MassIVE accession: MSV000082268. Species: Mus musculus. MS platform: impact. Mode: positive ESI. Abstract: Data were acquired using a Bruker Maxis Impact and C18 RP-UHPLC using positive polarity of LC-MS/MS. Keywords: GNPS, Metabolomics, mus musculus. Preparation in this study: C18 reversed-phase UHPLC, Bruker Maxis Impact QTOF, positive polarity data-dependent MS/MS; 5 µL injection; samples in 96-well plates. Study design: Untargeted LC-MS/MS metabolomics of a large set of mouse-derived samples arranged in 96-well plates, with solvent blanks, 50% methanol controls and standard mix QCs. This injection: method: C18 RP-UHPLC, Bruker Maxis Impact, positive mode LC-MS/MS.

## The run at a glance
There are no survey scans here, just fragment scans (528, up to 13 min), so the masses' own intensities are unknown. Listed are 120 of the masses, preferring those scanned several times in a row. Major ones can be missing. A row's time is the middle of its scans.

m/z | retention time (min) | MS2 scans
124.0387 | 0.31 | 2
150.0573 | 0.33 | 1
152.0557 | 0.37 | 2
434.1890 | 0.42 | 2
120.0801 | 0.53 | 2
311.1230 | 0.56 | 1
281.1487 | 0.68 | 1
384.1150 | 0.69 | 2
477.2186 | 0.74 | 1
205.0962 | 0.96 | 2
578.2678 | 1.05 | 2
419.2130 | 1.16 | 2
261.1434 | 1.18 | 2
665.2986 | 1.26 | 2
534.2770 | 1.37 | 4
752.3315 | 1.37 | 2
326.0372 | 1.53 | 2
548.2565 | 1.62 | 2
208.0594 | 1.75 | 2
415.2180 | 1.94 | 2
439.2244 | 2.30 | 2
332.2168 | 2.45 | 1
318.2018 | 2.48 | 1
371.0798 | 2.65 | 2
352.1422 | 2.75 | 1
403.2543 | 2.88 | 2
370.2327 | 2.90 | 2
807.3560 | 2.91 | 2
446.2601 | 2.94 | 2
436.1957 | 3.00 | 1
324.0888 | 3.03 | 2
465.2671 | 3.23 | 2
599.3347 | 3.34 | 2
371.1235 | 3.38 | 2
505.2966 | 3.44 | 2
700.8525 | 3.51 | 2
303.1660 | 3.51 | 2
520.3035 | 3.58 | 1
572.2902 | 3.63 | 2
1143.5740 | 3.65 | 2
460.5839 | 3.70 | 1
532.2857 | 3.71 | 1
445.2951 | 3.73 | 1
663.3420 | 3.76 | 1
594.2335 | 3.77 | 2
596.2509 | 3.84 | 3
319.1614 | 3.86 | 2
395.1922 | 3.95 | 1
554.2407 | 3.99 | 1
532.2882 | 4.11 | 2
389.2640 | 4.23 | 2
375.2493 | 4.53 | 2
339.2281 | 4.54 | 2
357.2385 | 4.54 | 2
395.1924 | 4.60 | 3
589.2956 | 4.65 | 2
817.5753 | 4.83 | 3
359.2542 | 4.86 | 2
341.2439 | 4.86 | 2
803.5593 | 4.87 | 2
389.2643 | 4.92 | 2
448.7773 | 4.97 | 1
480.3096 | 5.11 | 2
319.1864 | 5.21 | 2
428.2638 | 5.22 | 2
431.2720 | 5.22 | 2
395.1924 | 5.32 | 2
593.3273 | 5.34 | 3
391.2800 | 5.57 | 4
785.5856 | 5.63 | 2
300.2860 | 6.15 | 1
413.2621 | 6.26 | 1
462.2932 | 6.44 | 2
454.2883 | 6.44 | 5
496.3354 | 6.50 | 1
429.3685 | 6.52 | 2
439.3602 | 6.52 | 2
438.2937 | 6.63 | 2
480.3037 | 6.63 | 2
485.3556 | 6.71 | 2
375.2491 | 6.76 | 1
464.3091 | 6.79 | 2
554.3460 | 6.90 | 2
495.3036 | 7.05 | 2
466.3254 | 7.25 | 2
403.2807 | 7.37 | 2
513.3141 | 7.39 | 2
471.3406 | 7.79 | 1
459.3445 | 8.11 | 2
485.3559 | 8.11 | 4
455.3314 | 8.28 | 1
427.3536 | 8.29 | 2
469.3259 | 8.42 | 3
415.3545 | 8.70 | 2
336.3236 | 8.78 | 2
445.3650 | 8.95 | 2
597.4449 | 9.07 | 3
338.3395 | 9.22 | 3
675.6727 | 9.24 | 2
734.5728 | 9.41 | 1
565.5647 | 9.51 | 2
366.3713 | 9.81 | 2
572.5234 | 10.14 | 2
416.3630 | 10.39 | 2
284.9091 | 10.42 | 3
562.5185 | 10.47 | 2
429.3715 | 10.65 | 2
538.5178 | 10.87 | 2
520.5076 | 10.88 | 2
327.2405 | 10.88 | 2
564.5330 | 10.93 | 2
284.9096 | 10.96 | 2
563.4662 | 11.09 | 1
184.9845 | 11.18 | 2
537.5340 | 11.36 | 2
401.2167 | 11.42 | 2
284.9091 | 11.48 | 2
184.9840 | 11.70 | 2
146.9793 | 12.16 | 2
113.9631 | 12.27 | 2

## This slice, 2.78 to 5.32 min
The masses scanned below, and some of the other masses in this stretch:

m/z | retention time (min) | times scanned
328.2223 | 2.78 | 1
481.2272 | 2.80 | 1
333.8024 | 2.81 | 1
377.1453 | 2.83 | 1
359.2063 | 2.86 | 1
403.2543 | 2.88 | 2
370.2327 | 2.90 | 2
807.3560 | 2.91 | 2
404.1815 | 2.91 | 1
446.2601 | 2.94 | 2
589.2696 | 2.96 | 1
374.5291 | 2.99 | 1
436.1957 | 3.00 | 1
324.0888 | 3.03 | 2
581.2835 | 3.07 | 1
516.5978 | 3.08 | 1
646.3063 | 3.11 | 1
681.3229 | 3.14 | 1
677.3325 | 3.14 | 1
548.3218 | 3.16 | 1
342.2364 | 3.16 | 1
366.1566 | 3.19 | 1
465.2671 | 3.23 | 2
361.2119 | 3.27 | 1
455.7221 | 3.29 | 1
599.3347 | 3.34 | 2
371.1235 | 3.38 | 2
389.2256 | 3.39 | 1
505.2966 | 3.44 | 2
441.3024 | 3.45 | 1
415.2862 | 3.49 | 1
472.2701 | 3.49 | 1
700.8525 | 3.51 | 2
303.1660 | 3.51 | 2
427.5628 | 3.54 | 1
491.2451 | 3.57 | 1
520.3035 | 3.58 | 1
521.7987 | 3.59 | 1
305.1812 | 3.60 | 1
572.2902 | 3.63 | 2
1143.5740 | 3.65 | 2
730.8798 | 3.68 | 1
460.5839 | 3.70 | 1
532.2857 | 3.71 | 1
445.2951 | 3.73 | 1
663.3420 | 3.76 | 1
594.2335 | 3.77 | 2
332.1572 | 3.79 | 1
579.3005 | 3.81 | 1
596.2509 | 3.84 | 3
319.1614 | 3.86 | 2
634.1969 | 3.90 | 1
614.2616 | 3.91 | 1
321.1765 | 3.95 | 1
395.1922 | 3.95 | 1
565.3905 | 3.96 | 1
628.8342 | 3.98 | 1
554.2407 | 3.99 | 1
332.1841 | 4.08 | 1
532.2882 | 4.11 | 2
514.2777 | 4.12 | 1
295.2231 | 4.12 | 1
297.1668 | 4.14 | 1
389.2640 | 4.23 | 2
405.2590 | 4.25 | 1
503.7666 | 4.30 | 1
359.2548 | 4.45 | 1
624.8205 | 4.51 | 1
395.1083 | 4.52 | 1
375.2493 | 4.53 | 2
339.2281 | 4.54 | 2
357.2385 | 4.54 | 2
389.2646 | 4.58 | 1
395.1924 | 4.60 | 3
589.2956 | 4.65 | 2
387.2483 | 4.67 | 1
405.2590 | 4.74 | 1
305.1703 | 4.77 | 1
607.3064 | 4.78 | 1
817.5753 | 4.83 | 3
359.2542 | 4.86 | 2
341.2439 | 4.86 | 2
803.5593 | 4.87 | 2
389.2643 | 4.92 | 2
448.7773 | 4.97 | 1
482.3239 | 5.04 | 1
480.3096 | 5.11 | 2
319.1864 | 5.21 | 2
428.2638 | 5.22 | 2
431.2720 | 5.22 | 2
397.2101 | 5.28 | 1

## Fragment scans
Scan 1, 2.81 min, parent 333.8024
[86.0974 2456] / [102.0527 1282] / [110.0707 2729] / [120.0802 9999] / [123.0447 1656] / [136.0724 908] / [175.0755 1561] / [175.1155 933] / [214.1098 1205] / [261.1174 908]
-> Small ions: 102.0527 C4H8NO2+, 86.0974 C5H12N+. Commonly read as 86.0974 (leucine or isoleucine immonium), though other structures fit. No formula scored well. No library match.

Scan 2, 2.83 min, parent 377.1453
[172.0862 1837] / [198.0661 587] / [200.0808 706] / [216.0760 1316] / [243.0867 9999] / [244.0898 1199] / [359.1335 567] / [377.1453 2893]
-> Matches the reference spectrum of Riboflavin. Formula C17H20N4O6, ion [M+H]+, structure Cc1cc2nc3c(=O)[nH]c(=O)nc-3n(CC(O)C(O)C(O)CO)c2cc1C.
Annotated peaks: 172.0862 C10H10N3+ | 198.0661 C11H8N3O+ | 200.0808 C11H10N3O+ | 359.1335 C17H19N4O5+ loss of H2O | 377.1453 precursor

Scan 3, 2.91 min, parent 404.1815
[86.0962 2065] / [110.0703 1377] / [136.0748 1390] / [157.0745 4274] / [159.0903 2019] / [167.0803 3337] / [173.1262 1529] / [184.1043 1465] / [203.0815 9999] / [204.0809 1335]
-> Small ions: 86.0962 C5H12N+. Commonly read as 86.0962 (leucine or isoleucine immonium), though other structures fit. No formula scored well. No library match.

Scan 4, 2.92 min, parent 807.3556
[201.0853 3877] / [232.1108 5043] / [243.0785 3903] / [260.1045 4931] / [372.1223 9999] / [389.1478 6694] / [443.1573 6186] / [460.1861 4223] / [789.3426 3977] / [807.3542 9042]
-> Precursor loses H2O to 789.3426. No formula scored well. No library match.

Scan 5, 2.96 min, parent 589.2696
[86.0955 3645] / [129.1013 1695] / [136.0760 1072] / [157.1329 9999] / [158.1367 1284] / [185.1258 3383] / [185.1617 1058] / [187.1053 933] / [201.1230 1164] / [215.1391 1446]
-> Small ions: 86.0955 C5H12N+. Commonly read as 86.0955 (leucine or isoleucine immonium), though other structures fit. No formula scored well. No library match.

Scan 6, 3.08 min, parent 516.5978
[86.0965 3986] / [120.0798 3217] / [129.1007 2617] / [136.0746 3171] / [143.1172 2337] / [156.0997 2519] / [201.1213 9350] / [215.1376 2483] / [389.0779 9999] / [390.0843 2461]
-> Small ions: 86.0965 C5H12N+. Commonly read as 86.0965 (leucine or isoleucine immonium), though other structures fit. No formula scored well. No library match.

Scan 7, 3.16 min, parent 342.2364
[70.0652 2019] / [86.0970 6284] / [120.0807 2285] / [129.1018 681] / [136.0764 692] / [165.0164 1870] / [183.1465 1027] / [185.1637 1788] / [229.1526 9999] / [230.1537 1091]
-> Tentative: diprotin A (C17H31N3O4, [M+H]+), CCC(C)C(N)C(=O)N1CCCC1C(=O)NC(C(=O)O)C(C)CC, or a close isomer.
Annotated peaks: 70.0652 C4H8N+ | 86.0970 C5H12N+ | 129.1018 C6H13N2O+ | 183.1465 C10H19N2O+ | 229.1526 C11H21N2O3+

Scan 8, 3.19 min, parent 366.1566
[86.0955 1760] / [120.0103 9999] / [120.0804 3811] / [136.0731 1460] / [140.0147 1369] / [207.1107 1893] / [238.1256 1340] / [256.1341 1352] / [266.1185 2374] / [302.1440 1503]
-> Precursor loses CH2O2 + H2O to 302.1440. Small ions: 120.0804 C8H10N+, 86.0955 C5H12N+. Commonly read as 120.0804 (phenylalanine immonium), 86.0955 (leucine or isoleucine immonium), though other structures fit. No formula scored well. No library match.

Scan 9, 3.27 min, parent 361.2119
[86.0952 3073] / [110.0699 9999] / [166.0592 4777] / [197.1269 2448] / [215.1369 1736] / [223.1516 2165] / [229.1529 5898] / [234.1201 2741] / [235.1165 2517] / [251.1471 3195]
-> Small ions: 86.0952 C5H12N+. Commonly read as 86.0952 (leucine or isoleucine immonium), though other structures fit. No formula scored well. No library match.

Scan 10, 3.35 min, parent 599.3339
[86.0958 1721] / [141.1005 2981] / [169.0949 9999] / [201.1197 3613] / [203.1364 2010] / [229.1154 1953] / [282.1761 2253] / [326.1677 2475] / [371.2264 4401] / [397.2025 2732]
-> C27H47N6O9+; most likely C27H46N6O9 as [M+H]+. No structure assigned. Class: Polypeptides.
Annotated peaks: 86.0958 C5H12N+ | 141.1005 C7H13N2O+ | 282.1761 C9H24N5O5+

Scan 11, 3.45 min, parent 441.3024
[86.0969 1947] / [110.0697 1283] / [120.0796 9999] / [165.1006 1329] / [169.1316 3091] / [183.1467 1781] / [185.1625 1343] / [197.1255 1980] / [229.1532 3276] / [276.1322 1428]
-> C22H41N4O5+; most likely C22H40N4O5 as [M+H]+. No structure assigned.
Annotated peaks: 86.0969 C5H12N+ | 110.0697 C5H8N3+ | 120.0796 C8H10N+ | 165.1006 C9H13N2O+ | 169.1316 C9H17N2O+ | 183.1467 C10H19N2O+ | 185.1625 C10H21N2O+ | 229.1532 C11H21N2O3+

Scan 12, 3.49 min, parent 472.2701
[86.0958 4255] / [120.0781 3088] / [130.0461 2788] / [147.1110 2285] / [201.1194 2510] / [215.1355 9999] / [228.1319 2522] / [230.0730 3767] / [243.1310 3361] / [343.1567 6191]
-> Small ions: 147.1110 C6H15N2O2+, 86.0958 C5H12N+. Commonly read as 86.0958 (leucine or isoleucine immonium), though other structures fit. No formula scored well. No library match.

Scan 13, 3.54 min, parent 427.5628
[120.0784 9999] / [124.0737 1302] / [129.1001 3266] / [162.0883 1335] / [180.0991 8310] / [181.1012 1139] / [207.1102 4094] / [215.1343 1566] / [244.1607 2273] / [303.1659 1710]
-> No formula scored well. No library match.

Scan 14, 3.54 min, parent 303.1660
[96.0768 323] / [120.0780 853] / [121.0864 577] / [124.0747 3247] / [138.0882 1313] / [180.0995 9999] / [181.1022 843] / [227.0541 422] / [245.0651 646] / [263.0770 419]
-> Best ion formula, uncertain: C17H23N2O3+. This scan alone may not settle the call.
Annotated peaks: 121.0864 C5H13O3+ | 124.0747 C7H10NO+ | 180.0995 C10H14NO2+

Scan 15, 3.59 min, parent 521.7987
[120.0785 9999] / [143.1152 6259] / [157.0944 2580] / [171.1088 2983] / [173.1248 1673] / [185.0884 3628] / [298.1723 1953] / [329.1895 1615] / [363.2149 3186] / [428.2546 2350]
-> No formula scored well. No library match.

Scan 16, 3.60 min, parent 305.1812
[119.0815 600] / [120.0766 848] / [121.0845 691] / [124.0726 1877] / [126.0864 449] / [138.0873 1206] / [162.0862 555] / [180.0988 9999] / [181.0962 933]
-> Small ions: 121.0845 C5H13O3+. Formula candidates: C12H25N4O5+ 0.20. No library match.

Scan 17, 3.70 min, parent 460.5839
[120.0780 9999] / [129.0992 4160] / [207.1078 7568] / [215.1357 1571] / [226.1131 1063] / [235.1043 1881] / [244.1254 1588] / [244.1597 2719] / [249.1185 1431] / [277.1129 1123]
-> No formula scored well. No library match.

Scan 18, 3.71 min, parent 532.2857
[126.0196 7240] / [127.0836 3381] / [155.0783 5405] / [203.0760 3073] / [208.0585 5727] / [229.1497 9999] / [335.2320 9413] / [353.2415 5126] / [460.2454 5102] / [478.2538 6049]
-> C26H46NO8S+; most likely C26H45NO8S as [M+H]+. No structure assigned. This scan alone may not settle the call.
Annotated peaks: 208.0585 C10H10NO4+ | 335.2320 C24H31O+

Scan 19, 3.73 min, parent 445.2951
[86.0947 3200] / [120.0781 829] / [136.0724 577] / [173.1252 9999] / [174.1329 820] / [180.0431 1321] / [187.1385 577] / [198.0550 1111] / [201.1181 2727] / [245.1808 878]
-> C21H41N4O6+; most likely C21H40N4O6 as [M+H]+. No structure assigned.

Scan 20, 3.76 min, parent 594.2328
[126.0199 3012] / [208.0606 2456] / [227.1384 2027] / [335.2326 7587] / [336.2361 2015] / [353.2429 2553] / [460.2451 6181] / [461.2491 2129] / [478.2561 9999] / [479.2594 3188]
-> Best ion formula, uncertain: C26H44NO10S2+. This scan alone may not settle the call.
Annotated peaks: 126.0199 C2H8NO3S+ | 335.2326 C24H31O+ | 353.2429 C24H33O2+

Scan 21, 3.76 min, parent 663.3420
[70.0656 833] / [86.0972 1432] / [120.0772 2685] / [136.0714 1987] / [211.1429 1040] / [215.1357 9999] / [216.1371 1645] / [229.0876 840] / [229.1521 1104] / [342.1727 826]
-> Small ions: 86.0972 C5H12N+, 70.0656 C4H8N+. No formula scored well. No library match.

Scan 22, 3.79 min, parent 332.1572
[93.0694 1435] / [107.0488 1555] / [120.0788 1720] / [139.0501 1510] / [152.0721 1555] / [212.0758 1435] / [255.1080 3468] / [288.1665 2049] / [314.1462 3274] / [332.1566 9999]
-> Best ion formula, uncertain: C17H22N3O4+. This scan alone may not settle the call.
Annotated peaks: 93.0694 C7H9+ | 107.0488 C7H7O+ | 120.0788 C8H10N+ | 139.0501 C6H7N2O2+ | 288.1665 C16H22N3O2+ loss of CO2 | 314.1462 C17H20N3O3+ loss of H2O | 332.1566 precursor

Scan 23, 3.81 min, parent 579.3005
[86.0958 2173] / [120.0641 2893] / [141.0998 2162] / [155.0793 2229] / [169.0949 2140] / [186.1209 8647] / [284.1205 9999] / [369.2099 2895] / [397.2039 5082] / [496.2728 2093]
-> Small ions: 120.0641 C4H10NO3+, 86.0958 C5H12N+. Commonly read as 86.0958 (leucine or isoleucine immonium), though other structures fit. No formula scored well. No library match.

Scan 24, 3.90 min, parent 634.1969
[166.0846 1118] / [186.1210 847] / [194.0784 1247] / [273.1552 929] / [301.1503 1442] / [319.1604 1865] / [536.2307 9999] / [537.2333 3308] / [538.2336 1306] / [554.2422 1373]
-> Precursor loses SO3 to 554.2422. No formula scored well. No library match.

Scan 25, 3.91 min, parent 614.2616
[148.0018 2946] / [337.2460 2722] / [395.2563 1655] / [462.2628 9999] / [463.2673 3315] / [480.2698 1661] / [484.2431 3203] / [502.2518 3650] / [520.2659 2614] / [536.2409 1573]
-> Best ion formula, uncertain: C26H48NO11S2+. This ion alone may not settle the call.
Annotated peaks: 395.2563 C23H39O3S+ | 502.2518 C21H44NO8S2+

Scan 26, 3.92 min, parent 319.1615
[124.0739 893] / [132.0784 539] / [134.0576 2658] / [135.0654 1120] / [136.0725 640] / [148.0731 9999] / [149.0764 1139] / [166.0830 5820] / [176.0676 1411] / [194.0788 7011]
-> C17H23N2O4+; most likely C17H22N2O4 as [M+H]+. No structure assigned.
Annotated peaks: 124.0739 C7H10NO+ | 132.0784 C9H10N+ | 134.0576 C8H8NO+ | 135.0654 C5H11O4+ | 194.0788 C10H12NO3+

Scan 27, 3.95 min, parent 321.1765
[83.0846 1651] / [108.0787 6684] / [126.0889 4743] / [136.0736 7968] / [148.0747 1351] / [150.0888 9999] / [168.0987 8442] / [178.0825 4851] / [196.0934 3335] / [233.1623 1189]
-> C17H25N2O4+; most likely C17H24N2O4 as [M+H]+. No structure assigned.
Annotated peaks: 83.0846 C6H11+ | 108.0787 C7H10N+ | 136.0736 C8H10NO+ | 148.0747 C9H10NO+ | 233.1623 C14H21N2O+ loss of C3H4O3

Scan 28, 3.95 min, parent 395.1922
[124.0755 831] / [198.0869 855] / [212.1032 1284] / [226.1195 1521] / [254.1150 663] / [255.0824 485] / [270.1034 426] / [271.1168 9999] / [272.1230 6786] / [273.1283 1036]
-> Best ion formula, uncertain: C23H27N2O4+.
Annotated peaks: 124.0755 C7H10NO+ | 254.1150 C16H16NO2+

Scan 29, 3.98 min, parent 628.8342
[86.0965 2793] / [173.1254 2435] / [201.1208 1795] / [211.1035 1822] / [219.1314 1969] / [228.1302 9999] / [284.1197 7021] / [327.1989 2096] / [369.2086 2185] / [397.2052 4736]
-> Small ions: 86.0965 C5H12N+. Commonly read as 86.0965 (leucine or isoleucine immonium), though other structures fit. No formula scored well. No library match.

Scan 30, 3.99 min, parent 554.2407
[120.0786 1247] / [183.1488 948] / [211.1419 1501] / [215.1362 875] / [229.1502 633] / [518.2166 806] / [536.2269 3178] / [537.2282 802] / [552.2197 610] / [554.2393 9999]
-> Precursor loses H2O to 536.2269, 2 H2O to 518.2166. No formula scored well. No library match.

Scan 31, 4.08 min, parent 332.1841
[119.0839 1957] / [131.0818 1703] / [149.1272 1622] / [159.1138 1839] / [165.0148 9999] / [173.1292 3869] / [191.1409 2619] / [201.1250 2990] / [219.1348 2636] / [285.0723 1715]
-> Best ion formula, uncertain: C16H30NO4S+. This scan alone may not settle the call. Much of the strong signal is not assigned to this ion.

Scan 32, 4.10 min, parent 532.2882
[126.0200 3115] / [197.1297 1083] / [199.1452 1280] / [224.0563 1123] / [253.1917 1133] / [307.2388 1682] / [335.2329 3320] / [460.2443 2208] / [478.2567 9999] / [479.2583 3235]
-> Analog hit: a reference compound | CC(CCC(O)C(C)C(=O)NCCS(=O)(=O)O)C1CCC2C3C(O)CC4CC(O)CCC4(C)C3CC(O)C12C | [M+H]+ | delta -42.0470 | -C3H6. That gives C26H45NO8S ([M+H]+). The link is tentative.
Annotated peaks: 126.0200 C2H8NO3S+ | 197.1297 C15H17+ | 199.1452 C15H19+ | 253.1917 C19H25+ | 307.2388 C23H31+ | 335.2329 C24H31O+

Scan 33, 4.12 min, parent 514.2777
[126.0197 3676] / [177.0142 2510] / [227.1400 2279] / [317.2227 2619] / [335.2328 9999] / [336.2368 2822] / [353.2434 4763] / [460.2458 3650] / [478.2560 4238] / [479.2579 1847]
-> Tentatively 7-oxo-taurodeoxycholate, CC(CCC(=O)NCCS(=O)(=O)O)C1CCC2C3C(=O)CC4CC(O)CCC4(C)C3CC(O)C12C (C26H43NO7S, [M+H]+).
Annotated peaks: 126.0197 C2H8NO3S+ | 227.1400 C16H19O+ | 317.2227 C24H29+ | 335.2328 C24H31O+ | 353.2434 C24H33O2+ | 478.2560 C26H40NO5S+ loss of 2 H2O
Structure candidates for C26H43NO7S [M+H]+, most likely first: 0.69 7-oxo-taurodeoxycholate, CC(CCC(=O)NCCS(=O)(=O)O)C1CCC2C3C(=O)CC4CC(O)CCC4(C)C3CC(O)C12C | 0.31 not listed

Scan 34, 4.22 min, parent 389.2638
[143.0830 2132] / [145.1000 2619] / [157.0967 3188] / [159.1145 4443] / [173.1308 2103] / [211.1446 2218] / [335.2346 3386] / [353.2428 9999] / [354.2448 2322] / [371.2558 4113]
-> C24H37O4+; most likely C24H40O6 as [M+H-2H2O]+. No structure assigned. Class: Steroids and steroid derivatives.
Annotated peaks: 143.0830 C11H11+ | 145.1000 C11H13+ | 159.1145 C12H15+ | 173.1308 C13H17+ | 335.2346 C24H31O+ loss of 3 H2O | 353.2428 C24H33O2+ loss of 2 H2O | 371.2558 C24H35O3+ loss of H2O
Structure candidates, most likely first: 0.11 3beta,7alpha,12alpha-Trihydroxychol-5-en-24-oic Acid, CC(CCC(=O)O)C1CCC2C3C(O)C=C4CC(O)CCC4(C)C3CC(O)C12C as [M+H-H2O]+ | 0.05 CC(CCC(=O)O)C1CCC2C3C(O)C(O)C4CC(O)CCC4(C)C3CC(O)C12C as [M+H-2H2O]+ | 0.04 CC(CCC(=O)O)C1CCC2C3C(=O)C(O)C4CC(O)CCC4(C)C3CCC12C as [M+H-H2O]+ | 0.80 not listed

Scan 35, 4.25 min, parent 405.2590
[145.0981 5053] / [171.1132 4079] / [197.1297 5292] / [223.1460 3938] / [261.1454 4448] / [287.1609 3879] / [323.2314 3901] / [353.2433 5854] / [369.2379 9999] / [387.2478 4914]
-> Composition C24H37O5+; not identified further. This scan alone may not settle the call.
Annotated peaks: 197.1297 C15H17+ | 261.1454 C16H21O3+ | 287.1609 C18H23O3+ | 369.2379 C24H33O3+ loss of 2 H2O | 387.2478 C24H35O4+ loss of H2O
Structure candidates for C24H38O6 [M+H-H2O]+, most likely first: 0.10 CC(CC(O)C(=O)O)C1CCC2C3C(=O)CC4CC(O)CCC4(C)C3CC(O)C12C (in silico) | 0.90 not listed

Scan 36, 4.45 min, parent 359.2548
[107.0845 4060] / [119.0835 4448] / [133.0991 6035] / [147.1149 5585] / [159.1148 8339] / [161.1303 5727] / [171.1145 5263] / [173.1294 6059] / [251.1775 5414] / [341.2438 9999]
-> Composition C23H35O3+; not identified further.
Annotated peaks: 107.0845 C8H11+ | 119.0835 C9H11+ | 133.0991 C10H13+ | 147.1149 C11H15+ | 159.1148 C12H15+ | 161.1303 C12H17+ | 171.1145 C13H15+ | 341.2438 C23H33O2+ loss of H2O
Structure candidates, most likely first: 0.44 Norhyocholic acid, CC(CC(=O)O)C1CCC2C3C(O)C(O)C4CC(O)CCC4(C)C3CCC12C as [M+H-2H2O]+ | 0.06 CC12CCC(O)CC1=CCC1C2CCC2(C)C(C3COC(=O)C3)CCC12 as [M+H]+ | 0.50 not listed

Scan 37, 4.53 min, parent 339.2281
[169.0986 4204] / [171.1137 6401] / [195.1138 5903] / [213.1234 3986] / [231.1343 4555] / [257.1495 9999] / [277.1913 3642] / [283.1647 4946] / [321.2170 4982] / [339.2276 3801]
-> Best ion formula, uncertain: C23H31O2+.
Annotated peaks: 169.0986 C13H13+ | 195.1138 C15H15+ | 231.1343 C15H19O2+ | 257.1495 C17H21O2+ loss of C6H10 | 277.1913 C21H25+ loss of C2H6O2 | 283.1647 C19H23O2+ loss of C4H8 | 321.2170 C23H29O+ loss of H2O | 339.2276 precursor

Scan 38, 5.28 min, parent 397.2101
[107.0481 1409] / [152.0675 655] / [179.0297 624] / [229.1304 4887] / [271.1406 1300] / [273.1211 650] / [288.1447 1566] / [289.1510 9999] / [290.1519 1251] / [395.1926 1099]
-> Best ion formula, uncertain: C23H29N2O4+.
Annotated peaks: 107.0481 C7H7O+ | 229.1304 C14H17N2O+ | 271.1406 C16H19N2O2+ | 273.1211 C15H17N2O3+ | 289.1510 C16H21N2O3+

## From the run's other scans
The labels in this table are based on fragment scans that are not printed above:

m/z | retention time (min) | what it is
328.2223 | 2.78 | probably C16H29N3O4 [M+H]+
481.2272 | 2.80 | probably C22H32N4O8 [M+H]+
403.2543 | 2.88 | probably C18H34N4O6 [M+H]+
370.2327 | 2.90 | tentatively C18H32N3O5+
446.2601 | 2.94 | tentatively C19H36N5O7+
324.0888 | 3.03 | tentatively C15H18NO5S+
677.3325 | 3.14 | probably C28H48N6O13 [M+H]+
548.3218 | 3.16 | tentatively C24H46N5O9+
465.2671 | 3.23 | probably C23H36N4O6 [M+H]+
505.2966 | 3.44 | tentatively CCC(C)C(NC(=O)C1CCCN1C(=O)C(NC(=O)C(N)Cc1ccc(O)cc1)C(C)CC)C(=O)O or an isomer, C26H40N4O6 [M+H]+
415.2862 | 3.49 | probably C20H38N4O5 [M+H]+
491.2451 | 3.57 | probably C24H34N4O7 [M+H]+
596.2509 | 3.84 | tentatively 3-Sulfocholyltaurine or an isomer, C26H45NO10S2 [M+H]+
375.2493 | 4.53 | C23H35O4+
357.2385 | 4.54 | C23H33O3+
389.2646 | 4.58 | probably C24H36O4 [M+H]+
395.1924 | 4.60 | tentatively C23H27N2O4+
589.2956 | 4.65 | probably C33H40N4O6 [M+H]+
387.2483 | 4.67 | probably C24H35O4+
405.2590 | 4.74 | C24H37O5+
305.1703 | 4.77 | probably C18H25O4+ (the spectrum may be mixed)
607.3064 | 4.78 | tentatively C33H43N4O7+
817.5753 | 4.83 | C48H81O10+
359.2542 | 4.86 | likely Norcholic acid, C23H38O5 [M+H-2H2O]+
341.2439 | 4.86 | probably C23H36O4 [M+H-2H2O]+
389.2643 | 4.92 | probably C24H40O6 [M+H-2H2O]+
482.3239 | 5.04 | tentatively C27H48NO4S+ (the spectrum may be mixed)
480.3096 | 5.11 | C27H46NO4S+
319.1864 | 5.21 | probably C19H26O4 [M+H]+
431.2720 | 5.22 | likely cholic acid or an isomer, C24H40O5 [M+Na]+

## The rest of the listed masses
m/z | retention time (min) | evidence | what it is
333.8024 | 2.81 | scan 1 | unknown
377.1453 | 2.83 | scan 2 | putatively Riboflavin, C17H20N4O6 [M+H]+
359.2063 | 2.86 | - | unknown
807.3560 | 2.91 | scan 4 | unknown
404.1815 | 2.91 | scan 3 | unknown
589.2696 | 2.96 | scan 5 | unknown
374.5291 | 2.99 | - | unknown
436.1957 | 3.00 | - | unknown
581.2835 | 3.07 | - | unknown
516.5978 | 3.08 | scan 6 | unknown
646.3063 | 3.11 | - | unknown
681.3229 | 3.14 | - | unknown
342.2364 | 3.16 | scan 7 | tentatively diprotin A or an isomer, C17H31N3O4 [M+H]+
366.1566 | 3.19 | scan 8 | unknown
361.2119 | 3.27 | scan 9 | unknown
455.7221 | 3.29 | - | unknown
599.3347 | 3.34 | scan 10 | probably C27H46N6O9 [M+H]+
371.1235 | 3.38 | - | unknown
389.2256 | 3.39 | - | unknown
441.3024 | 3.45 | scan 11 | probably C22H40N4O5 [M+H]+
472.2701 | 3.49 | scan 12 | unknown
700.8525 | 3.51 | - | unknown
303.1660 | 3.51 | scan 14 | tentatively C17H23N2O3+
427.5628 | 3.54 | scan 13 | unknown
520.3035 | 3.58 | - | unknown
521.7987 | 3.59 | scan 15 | unknown
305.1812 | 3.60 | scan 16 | unknown
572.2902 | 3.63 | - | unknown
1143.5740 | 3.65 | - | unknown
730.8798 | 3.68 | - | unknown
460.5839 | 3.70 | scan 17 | unknown
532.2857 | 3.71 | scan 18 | probably C26H45NO8S [M+H]+
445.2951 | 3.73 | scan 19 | probably C21H40N4O6 [M+H]+
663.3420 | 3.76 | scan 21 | unknown
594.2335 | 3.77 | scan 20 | tentatively C26H44NO10S2+
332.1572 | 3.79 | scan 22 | tentatively C17H22N3O4+
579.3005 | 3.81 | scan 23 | unknown
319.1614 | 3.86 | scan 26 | probably C17H22N2O4 [M+H]+
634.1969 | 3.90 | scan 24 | unknown
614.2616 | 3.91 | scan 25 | tentatively C26H48NO11S2+
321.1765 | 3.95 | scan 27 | probably C17H24N2O4 [M+H]+
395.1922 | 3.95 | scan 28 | tentatively C23H27N2O4+
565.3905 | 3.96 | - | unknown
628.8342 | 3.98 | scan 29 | unknown
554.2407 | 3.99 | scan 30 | unknown
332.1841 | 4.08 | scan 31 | tentatively C16H30NO4S+ (the spectrum may be mixed)
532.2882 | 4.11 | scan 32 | probably C26H45NO8S [M+H]+
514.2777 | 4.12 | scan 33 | tentatively 7-oxo-taurodeoxycholate, C26H43NO7S [M+H]+
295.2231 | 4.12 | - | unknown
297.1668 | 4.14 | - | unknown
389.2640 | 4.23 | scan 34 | probably C24H40O6 [M+H-2H2O]+
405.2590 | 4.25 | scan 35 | probably C24H37O5+
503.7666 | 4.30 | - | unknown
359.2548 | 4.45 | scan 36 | C23H35O3+
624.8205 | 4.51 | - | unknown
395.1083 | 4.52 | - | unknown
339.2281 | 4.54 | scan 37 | tentatively C23H31O2+
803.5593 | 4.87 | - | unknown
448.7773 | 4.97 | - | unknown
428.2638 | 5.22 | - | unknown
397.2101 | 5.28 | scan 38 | tentatively C23H29N2O4+